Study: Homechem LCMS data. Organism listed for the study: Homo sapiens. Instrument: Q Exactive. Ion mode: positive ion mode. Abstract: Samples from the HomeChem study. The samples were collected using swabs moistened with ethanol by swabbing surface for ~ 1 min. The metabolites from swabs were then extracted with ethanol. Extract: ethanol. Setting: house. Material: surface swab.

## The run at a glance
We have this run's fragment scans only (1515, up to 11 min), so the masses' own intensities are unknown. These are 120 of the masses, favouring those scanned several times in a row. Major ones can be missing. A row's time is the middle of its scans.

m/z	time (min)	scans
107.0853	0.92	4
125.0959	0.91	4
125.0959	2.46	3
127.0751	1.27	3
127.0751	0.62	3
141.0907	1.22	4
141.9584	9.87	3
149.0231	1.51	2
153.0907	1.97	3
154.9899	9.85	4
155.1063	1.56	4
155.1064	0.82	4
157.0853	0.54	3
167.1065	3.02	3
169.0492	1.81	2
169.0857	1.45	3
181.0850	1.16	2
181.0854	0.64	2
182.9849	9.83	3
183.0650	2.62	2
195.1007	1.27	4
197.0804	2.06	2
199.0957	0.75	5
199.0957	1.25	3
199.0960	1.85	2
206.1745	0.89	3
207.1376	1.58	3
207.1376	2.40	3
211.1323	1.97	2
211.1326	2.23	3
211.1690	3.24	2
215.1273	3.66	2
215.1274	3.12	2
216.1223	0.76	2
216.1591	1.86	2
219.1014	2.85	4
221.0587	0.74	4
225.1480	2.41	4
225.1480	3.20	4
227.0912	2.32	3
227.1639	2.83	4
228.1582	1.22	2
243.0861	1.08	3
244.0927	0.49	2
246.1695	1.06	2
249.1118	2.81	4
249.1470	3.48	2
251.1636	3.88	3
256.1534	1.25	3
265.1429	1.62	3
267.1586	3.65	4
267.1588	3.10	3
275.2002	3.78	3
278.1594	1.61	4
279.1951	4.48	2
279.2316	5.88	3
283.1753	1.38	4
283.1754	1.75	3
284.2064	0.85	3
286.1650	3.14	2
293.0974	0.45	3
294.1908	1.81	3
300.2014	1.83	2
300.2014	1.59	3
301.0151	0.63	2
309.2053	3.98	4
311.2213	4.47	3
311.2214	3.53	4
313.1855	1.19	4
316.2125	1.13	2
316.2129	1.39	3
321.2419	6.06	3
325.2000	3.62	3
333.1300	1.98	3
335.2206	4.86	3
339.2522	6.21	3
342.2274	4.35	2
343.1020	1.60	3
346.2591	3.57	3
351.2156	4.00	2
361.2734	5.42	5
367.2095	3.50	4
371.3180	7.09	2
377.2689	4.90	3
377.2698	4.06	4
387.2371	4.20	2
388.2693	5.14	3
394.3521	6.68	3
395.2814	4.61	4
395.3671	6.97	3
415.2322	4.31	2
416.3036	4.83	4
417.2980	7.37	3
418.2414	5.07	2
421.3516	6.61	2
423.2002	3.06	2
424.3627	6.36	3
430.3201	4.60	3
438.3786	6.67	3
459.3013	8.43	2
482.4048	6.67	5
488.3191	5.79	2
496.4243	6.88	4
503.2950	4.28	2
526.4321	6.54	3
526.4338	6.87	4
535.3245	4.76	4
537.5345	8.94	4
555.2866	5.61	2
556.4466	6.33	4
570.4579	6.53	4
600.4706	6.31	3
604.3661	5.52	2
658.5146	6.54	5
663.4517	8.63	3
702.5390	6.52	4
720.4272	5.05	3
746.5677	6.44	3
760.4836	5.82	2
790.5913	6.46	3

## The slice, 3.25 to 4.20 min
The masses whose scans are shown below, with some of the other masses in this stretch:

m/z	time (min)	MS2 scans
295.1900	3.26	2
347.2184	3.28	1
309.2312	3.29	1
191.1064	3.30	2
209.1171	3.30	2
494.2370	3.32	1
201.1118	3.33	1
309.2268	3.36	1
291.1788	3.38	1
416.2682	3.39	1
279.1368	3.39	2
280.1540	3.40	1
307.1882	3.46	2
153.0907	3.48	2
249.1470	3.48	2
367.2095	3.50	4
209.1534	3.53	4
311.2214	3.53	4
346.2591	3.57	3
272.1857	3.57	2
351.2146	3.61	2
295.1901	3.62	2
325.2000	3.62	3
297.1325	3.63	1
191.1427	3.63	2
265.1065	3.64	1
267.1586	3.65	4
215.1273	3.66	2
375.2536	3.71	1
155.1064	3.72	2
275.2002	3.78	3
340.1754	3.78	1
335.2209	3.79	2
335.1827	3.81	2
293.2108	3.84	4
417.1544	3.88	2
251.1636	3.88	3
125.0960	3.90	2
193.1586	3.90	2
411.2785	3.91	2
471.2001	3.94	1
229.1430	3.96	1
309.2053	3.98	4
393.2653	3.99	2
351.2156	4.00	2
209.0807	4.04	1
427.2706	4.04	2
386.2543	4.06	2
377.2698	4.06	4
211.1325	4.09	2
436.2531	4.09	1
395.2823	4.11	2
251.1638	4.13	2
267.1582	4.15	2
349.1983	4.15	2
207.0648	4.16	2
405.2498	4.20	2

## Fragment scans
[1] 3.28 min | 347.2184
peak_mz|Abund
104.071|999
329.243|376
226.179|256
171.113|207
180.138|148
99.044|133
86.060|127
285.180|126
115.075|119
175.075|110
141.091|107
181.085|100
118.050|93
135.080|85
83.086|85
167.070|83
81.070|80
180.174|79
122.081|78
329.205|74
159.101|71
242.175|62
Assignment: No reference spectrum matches. No formula scored well. By mass alone: 171.113 C8H15N2O2+, 159.101 C8H15O3+, 141.091 C8H13O2+, 135.080 C9H11O+, 122.081 C4H12NO3+, 118.050 C4H8NO3+, 115.075 C6H11O2+, 104.071 C4H10NO2+, 99.044 C5H7O2+, 86.060 C4H8NO+, 83.086 C6H11+, 81.070 C6H9+.

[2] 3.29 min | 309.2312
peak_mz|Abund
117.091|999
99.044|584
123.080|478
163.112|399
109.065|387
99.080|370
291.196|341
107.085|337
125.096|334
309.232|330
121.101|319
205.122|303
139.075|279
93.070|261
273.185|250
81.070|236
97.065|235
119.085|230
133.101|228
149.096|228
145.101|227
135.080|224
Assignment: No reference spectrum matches. No formula scored well. By mass alone: 145.101 C11H13+, 133.101 C10H13+, 121.101 C9H13+, 119.085 C9H11+, 117.091 C6H13O2+, 109.065 C7H9O+, 107.085 C8H11+, 99.080 C6H11O+, 99.044 C5H7O2+, 97.065 C6H9O+, 93.070 C7H9+, 81.070 C6H9+.

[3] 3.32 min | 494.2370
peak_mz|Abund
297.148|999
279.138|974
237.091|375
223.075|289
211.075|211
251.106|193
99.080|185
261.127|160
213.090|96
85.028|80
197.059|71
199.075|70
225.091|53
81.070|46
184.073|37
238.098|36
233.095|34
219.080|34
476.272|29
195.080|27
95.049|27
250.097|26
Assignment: [M+NH4]+ of C25H32O9; a weak lead is OCC1OC(OC2CCc3ccc(O)c(c3)-c3cc(ccc3O)CCC(O)C2)C(O)C(O)C1O or something close to it.
Annotated peaks:
- 81.070 C6H9+
- 85.028 C4H5O2+
- 99.080 C6H11O+
- 197.059 C13H9O2+
- 199.075 C13H11O2+
- 211.075 C14H11O2+
- 213.090 C14H13O2+
- 223.075 C15H11O2+
- 225.091 C15H13O2+
- 237.091 C16H13O2+
- 251.106 C17H15O2+
- 261.127 C19H17O+
- 297.148 C19H21O3+
Ranked candidates for C25H32O9 [M+NH4]+:
- OCC1OC(OC2CCc3ccc(O)c(c3)-c3cc(ccc3O)CCC(O)C2)C(O)C(O)C1O, p=0.26
- none of these, p=0.74

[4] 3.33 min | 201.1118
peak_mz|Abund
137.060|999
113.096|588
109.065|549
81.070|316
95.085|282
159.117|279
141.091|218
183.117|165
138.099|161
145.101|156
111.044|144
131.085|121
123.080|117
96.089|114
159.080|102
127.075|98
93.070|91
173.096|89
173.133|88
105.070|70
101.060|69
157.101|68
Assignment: Ion C10H17O4+, likely [M+H]+ of C10H16O4; structure open.
Annotated peaks:
- 81.070 C6H9+
- 93.070 C7H9+
- 95.085 C7H11+
- 101.060 C5H9O2+
- 105.070 C8H9+
- 109.065 C7H9O+
- 111.044 C6H7O2+
- 113.096 C7H13O+
- 123.080 C8H11O+
- 127.075 C7H11O2+
- 137.060 C8H9O2+
- 141.091 C8H13O2+

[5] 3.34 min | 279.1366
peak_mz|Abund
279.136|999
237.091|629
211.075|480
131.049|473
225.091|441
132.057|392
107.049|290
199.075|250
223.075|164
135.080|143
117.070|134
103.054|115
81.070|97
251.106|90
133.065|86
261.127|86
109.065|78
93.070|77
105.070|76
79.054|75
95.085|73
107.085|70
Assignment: Ion C19H19O2+, likely [M+H]+ of C19H18O2; structure open.
Annotated peaks:
- 79.054 C6H7+
- 81.070 C6H9+
- 93.070 C7H9+
- 95.085 C7H11+
- 103.054 C8H7+
- 105.070 C8H9+
- 107.049 C7H7O+
- 107.085 C8H11+
- 109.065 C7H9O+
- 117.070 C9H9+
- 131.049 C9H7O+
- 132.057 C9H8O+•
- 133.065 C9H9O+
- 135.080 C9H11O+
- 199.075 C13H11O2+
- 211.075 C14H11O2+
- 223.075 C15H11O2+
- 225.091 C15H13O2+
- 237.091 C16H13O2+
- 251.106 C17H15O2+
- 261.127 C19H17O+
- 279.136 C19H19O2+ (precursor)
Ranked candidates:
- Oc1ccc2cc1Oc1ccc(cc1)CCC=CC=CC2 as [M+H]+, p=0.26
- Oc1ccc2cc1Oc1ccc(cc1)CCC=CC(O)CC2 as [M+H-H2O]+, p=0.04
- none of these, p=0.70

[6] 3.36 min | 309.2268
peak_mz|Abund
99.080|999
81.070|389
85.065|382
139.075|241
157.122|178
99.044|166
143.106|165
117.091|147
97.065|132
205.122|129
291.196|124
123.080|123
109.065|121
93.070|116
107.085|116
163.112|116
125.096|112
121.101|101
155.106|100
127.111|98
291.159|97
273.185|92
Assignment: Tentative composition C15H33O6+.
Annotated peaks:
- 81.070 C6H9+
- 85.065 C5H9O+
- 93.070 C7H9+
- 97.065 C6H9O+
- 99.044 C5H7O2+
- 99.080 C6H11O+
- 107.085 C8H11+
- 109.065 C7H9O+
- 117.091 C6H13O2+
- 121.101 C9H13+
- 123.080 C8H11O+
- 127.111 C8H15O+
- 139.075 C8H11O2+
- 143.106 C8H15O2+
- 155.106 C9H15O2+
- 157.122 C9H17O2+
- 163.112 C11H15O+

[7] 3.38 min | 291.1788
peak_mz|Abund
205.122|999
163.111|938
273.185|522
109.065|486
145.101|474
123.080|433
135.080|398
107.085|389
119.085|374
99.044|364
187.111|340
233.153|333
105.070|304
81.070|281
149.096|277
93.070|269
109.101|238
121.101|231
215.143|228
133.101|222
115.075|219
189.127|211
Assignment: Tentative composition C14H27O6+. A better scan would help confirm this.
Annotated peaks:
- 81.070 C6H9+
- 93.070 C7H9+
- 99.044 C5H7O2+
- 105.070 C8H9+
- 107.085 C8H11+
- 109.065 C7H9O+
- 109.101 C8H13+
- 115.075 C6H11O2+
- 119.085 C9H11+
- 121.101 C9H13+
- 123.080 C8H11O+
- 133.101 C10H13+
- 135.080 C9H11O+
- 145.101 C11H13+
- 149.096 C10H13O+
- 163.111 C11H15O+
- 187.111 C13H15O+
- 189.127 C13H17O+
- 205.122 C13H17O2+

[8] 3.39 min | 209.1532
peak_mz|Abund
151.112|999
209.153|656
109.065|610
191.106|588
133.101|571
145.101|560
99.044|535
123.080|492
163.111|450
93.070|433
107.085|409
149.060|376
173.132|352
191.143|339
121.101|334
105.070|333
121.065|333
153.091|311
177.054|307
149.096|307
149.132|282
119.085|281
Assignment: Ion C13H21O2+, likely [M+H]+ of C13H20O2; structure open.
Annotated peaks:
- 93.070 C7H9+
- 99.044 C5H7O2+
- 105.070 C8H9+
- 107.085 C8H11+
- 109.065 C7H9O+
- 119.085 C9H11+
- 121.065 C8H9O+
- 121.101 C9H13+
- 123.080 C8H11O+
- 133.101 C10H13+
- 145.101 C11H13+
- 149.096 C10H13O+
- 149.132 C11H17+
- 151.112 C10H15O+
- 153.091 C9H13O2+
- 163.111 C11H15O+
- 173.132 C13H17+
- 191.143 C13H19O+
- 209.153 C13H21O2+ (precursor)

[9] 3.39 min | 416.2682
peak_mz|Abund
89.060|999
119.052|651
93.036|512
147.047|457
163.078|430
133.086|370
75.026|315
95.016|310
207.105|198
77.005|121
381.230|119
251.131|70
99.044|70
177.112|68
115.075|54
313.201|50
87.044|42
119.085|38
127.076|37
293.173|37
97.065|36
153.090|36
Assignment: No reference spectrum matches. No formula scored well. By mass alone: 133.086 C6H13O3+, 115.075 C6H11O2+, 99.044 C5H7O2+, 89.060 C4H9O2+.

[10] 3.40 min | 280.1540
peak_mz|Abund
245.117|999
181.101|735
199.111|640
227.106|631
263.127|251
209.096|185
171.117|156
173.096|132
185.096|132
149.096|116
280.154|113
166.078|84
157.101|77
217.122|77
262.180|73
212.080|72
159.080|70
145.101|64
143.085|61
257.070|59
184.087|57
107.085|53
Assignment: Ion C15H22NO4+, likely [M+NH4]+ of C15H18O4; structure open.
Annotated peaks:
- 107.085 C8H11+
- 143.085 C11H11+
- 145.101 C11H13+
- 149.096 C10H13O+
- 157.101 C12H13+
- 159.080 C11H11O+
- 171.117 C13H15+
- 173.096 C12H13O+
- 181.101 C14H13+
- 185.096 C13H13O+
- 199.111 C14H15O+
- 209.096 C15H13O+
- 217.122 C14H17O2+
- 227.106 C15H15O2+
- 245.117 C15H17O3+
- 263.127 C15H19O4+
- 280.154 C15H22NO4+ (precursor)
Ranked candidates for C15H18O4 [M+NH4]+:
- Helenalin, C=C1C(=O)OC2CC(C)C3C=CC(=O)C3(C)C(O)C12, p=0.24
- Parthenin, C=C1C(=O)OC2C1CCC(C)C1(O)C=CC(=O)C21C, p=0.05
- none of these, p=0.71

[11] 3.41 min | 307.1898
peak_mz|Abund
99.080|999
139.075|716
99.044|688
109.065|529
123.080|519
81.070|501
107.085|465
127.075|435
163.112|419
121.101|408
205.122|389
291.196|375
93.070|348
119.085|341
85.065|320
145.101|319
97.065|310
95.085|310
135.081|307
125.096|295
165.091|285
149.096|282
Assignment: Tentative composition C18H27O4+.
Annotated peaks:
- 81.070 C6H9+
- 85.065 C5H9O+
- 93.070 C7H9+
- 95.085 C7H11+
- 97.065 C6H9O+
- 99.044 C5H7O2+
- 99.080 C6H11O+
- 107.085 C8H11+
- 109.065 C7H9O+
- 119.085 C9H11+
- 121.101 C9H13+
- 123.080 C8H11O+
- 127.075 C7H11O2+
- 135.081 C9H11O+
- 139.075 C8H11O2+
- 145.101 C11H13+
- 149.096 C10H13O+
- 163.112 C11H15O+
- 165.091 C10H13O2+
- 205.122 C13H17O2+

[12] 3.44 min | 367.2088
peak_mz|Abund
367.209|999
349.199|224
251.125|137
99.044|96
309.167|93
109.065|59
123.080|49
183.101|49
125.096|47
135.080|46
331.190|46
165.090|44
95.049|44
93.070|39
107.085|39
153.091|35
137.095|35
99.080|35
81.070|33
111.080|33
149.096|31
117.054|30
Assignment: Tentatively the lipid FA 18:2;O4 (C18H32O6, [M+Na]+).
Annotated peaks:
- 81.070 C6H9+
- 93.070 C7H9+
- 95.049 C6H7O+
- 99.044 C5H7O2+
- 99.080 C6H11O+
- 107.085 C8H11+
- 109.065 C7H9O+
- 111.080 C7H11O+
- 117.054 C5H9O3+
- 123.080 C8H11O+
- 135.080 C9H11O+
- 137.095 C9H13O+
- 149.096 C10H13O+
- 153.091 C9H13O2+
- 165.090 C10H13O2+
- 183.101 C10H15O3+
- 251.125 C12H20NaO4+
- 309.167 C15H26NaO5+
- 349.199 C18H30NaO5+
- 367.209 C18H32NaO6+ (precursor)

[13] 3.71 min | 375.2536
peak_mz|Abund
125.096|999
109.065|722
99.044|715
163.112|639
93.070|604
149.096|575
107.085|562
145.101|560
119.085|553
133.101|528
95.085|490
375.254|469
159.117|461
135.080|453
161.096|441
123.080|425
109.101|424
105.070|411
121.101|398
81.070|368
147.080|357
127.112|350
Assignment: The ion is C23H35O4+.
Annotated peaks:
- 81.070 C6H9+
- 93.070 C7H9+
- 95.085 C7H11+
- 99.044 C5H7O2+
- 105.070 C8H9+
- 107.085 C8H11+
- 109.065 C7H9O+
- 109.101 C8H13+
- 119.085 C9H11+
- 121.101 C9H13+
- 123.080 C8H11O+
- 127.112 C8H15O+
- 133.101 C10H13+
- 135.080 C9H11O+
- 145.101 C11H13+
- 147.080 C10H11O+
- 149.096 C10H13O+
- 159.117 C12H15+
- 161.096 C11H13O+
- 163.112 C11H15O+
- 375.254 C23H35O4+ (precursor)

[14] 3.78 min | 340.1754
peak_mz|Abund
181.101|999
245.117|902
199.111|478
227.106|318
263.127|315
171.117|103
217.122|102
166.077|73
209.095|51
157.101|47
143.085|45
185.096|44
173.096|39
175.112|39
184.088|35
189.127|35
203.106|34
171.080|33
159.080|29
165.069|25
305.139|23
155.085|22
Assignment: Ion C17H26NO6+, likely [M+NH4]+ of C17H22O6; structure open.
Annotated peaks:
- 143.085 C11H11+
- 157.101 C12H13+
- 171.117 C13H15+
- 181.101 C14H13+
- 185.096 C13H13O+
- 199.111 C14H15O+
- 209.095 C15H13O+
- 217.122 C14H17O2+
- 227.106 C15H15O2+
- 245.117 C15H17O3+
- 263.127 C15H19O4+

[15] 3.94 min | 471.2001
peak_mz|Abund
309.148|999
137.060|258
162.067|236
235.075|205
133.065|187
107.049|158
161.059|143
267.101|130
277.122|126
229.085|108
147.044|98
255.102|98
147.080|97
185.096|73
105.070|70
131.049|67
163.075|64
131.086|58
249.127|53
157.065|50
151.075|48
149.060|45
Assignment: Tentative composition C26H31O8+.
Annotated peaks:
- 105.070 C8H9+
- 107.049 C7H7O+
- 131.049 C9H7O+
- 131.086 C10H11+
- 133.065 C9H9O+
- 137.060 C8H9O2+
- 147.044 C9H7O2+
- 147.080 C10H11O+
- 149.060 C9H9O2+
- 151.075 C9H11O2+
- 157.065 C11H9O+
- 161.059 C10H9O2+
- 162.067 C10H10O2+•
- 163.075 C10H11O2+
- 185.096 C13H13O+
- 229.085 C14H13O3+
- 235.075 C16H11O2+
- 249.127 C18H17O+
- 255.102 C16H15O3+
- 267.101 C17H15O3+
- 277.122 C19H17O2+
- 309.148 C20H21O3+

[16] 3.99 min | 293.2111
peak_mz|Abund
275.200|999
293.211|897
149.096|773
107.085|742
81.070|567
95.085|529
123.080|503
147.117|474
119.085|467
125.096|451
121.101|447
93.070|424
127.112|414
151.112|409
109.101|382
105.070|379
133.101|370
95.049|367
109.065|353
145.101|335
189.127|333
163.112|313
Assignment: The ion is C18H29O3+. Likely class: Fatty Acyls.
Annotated peaks:
- 81.070 C6H9+
- 93.070 C7H9+
- 95.049 C6H7O+
- 95.085 C7H11+
- 105.070 C8H9+
- 107.085 C8H11+
- 109.065 C7H9O+
- 109.101 C8H13+
- 119.085 C9H11+
- 121.101 C9H13+
- 123.080 C8H11O+
- 127.112 C8H15O+
- 133.101 C10H13+
- 145.101 C11H13+
- 147.117 C11H15+
- 149.096 C10H13O+
- 151.112 C10H15O+
- 163.112 C11H15O+
- 189.127 C13H17O+
- 275.200 C18H27O2+
- 293.211 C18H29O3+ (precursor)

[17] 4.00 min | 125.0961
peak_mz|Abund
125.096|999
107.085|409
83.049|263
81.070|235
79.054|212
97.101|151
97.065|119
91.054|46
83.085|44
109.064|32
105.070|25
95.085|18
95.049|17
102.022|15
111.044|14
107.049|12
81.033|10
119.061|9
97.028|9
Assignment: The ion is C8H13O+.
Annotated peaks:
- 79.054 C6H7+
- 81.070 C6H9+
- 83.049 C5H7O+
- 83.085 C6H11+
- 91.054 C7H7+
- 95.049 C6H7O+
- 95.085 C7H11+
- 97.065 C6H9O+
- 97.101 C7H13+
- 107.085 C8H11+
- 109.064 C7H9O+

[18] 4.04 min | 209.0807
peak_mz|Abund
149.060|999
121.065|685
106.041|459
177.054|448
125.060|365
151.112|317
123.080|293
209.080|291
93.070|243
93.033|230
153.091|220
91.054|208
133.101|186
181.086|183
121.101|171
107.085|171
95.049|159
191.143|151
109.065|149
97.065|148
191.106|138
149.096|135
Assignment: The ion is C11H13O4+.
Annotated peaks:
- 91.054 C7H7+
- 93.033 C6H5O+
- 93.070 C7H9+
- 95.049 C6H7O+
- 97.065 C6H9O+
- 106.041 C7H6O+•
- 107.085 C8H11+
- 109.065 C7H9O+
- 121.065 C8H9O+
- 121.101 C9H13+
- 123.080 C8H11O+
- 125.060 C7H9O2+
- 149.060 C9H9O2+
- 153.091 C9H13O2+
- 177.054 C10H9O3+
- 181.086 C10H13O3+
- 209.080 C11H13O4+ (precursor)

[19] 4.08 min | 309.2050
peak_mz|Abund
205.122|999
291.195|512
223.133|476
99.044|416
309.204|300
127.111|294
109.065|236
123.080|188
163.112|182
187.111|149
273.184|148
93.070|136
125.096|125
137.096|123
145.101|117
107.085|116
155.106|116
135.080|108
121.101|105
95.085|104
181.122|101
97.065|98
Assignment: The ion is C18H29O4+.
Annotated peaks:
- 93.070 C7H9+
- 95.085 C7H11+
- 97.065 C6H9O+
- 99.044 C5H7O2+
- 107.085 C8H11+
- 109.065 C7H9O+
- 121.101 C9H13+
- 123.080 C8H11O+
- 127.111 C8H15O+
- 135.080 C9H11O+
- 137.096 C9H13O+
- 145.101 C11H13+
- 155.106 C9H15O2+
- 163.112 C11H15O+
- 181.122 C11H17O2+
- 205.122 C13H17O2+
- 223.133 C13H19O3+
- 273.184 C18H25O2+
- 291.195 C18H27O3+
- 309.204 C18H29O4+ (precursor)

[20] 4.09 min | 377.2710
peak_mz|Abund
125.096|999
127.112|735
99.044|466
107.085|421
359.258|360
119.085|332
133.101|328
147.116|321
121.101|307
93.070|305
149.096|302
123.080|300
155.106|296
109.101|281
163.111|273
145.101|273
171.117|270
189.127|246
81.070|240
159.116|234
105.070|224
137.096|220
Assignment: Best formula C20H40O4S as [M+H]+; not identified further.
Annotated peaks:
- 81.070 C6H9+
- 93.070 C7H9+
- 99.044 C5H7O2+
- 105.070 C8H9+
- 107.085 C8H11+
- 109.101 C8H13+
- 119.085 C9H11+
- 121.101 C9H13+
- 123.080 C8H11O+
- 127.112 C8H15O+
- 133.101 C10H13+
- 137.096 C9H13O+
- 145.101 C11H13+
- 147.116 C11H15+
- 149.096 C10H13O+
- 155.106 C9H15O2+
- 159.116 C12H15+
- 163.111 C11H15O+
- 171.117 C13H15+
- 189.127 C13H17O+

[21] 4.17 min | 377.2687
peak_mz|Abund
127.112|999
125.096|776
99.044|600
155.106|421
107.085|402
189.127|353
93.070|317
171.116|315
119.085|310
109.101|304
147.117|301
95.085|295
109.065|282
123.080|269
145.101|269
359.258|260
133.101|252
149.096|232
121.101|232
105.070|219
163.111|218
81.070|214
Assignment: Tentative composition C23H37O4+. Another ion of the same compound would help confirm this.
Annotated peaks:
- 81.070 C6H9+
- 93.070 C7H9+
- 95.085 C7H11+
- 99.044 C5H7O2+
- 105.070 C8H9+
- 107.085 C8H11+
- 109.065 C7H9O+
- 109.101 C8H13+
- 119.085 C9H11+
- 121.101 C9H13+
- 123.080 C8H11O+
- 127.112 C8H15O+
- 133.101 C10H13+
- 145.101 C11H13+
- 147.117 C11H15+
- 149.096 C10H13O+
- 155.106 C9H15O2+
- 163.111 C11H15O+
- 171.116 C13H15+
- 189.127 C13H17O+
- 359.258 C23H35O3+

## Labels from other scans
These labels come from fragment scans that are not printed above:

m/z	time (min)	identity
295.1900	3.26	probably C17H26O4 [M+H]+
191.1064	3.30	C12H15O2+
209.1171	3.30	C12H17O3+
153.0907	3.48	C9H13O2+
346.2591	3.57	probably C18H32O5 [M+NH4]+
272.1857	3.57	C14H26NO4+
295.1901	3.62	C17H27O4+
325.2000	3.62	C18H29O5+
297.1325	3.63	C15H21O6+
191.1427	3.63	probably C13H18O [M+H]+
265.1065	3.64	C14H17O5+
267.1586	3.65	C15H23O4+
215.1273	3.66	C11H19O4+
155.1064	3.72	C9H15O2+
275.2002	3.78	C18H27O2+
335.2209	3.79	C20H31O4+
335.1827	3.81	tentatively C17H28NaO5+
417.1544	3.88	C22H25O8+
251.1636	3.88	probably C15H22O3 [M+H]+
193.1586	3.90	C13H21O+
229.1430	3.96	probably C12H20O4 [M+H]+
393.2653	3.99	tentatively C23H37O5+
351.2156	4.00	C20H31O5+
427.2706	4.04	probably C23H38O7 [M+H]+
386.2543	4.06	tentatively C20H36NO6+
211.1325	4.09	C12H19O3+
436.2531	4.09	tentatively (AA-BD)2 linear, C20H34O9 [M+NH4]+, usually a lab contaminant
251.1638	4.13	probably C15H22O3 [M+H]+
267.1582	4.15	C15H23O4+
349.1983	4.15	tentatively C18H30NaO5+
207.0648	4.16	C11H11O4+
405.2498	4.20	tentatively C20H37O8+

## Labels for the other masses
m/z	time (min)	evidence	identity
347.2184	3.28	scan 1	not assigned
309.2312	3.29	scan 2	not assigned
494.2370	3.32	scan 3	tentatively OCC1OC(OC2CCc3ccc(O)c(c3)-c3cc(ccc3O)CCC(O)C2)C(O)C(O)C1O or an isomer, C25H32O9 [M+NH4]+
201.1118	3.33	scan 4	probably C10H16O4 [M+H]+
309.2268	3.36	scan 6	tentatively C15H33O6+
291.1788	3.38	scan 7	tentatively C14H27O6+
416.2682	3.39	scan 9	not assigned
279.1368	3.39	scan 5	probably C19H18O2 [M+H]+
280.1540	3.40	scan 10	probably C15H18O4 [M+NH4]+
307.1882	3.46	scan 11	tentatively C18H27O4+
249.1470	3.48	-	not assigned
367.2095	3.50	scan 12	tentatively FA 18:2;O4, C18H32O6 [M+Na]+
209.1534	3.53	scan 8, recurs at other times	probably C13H20O2 [M+H]+ (perhaps background, or a peak's tail)
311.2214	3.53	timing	probably [M+H-H2O]+ of the molecule that gives 346.2591 (C18H32O5)
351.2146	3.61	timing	probably [M+Na]+ of the molecule that gives 346.2591 (C18H32O5)
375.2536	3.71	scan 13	C23H35O4+
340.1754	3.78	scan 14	probably C17H22O6 [M+NH4]+
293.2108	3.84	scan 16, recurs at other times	C18H29O3+ (perhaps background, or a peak's tail)
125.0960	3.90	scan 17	C8H13O+
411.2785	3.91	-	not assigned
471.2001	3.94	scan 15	tentatively C26H31O8+
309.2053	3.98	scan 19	C18H29O4+
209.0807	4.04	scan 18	C11H13O4+
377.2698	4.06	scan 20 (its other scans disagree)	probably C20H40O4S [M+H]+
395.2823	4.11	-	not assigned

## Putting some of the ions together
- At 3.57 min, 3 masses probably come from one molecule, C18H32O5: 346.2591 [M+NH4]+, 351.2146 [M+Na]+ and 311.2214 [M+H-H2O]+.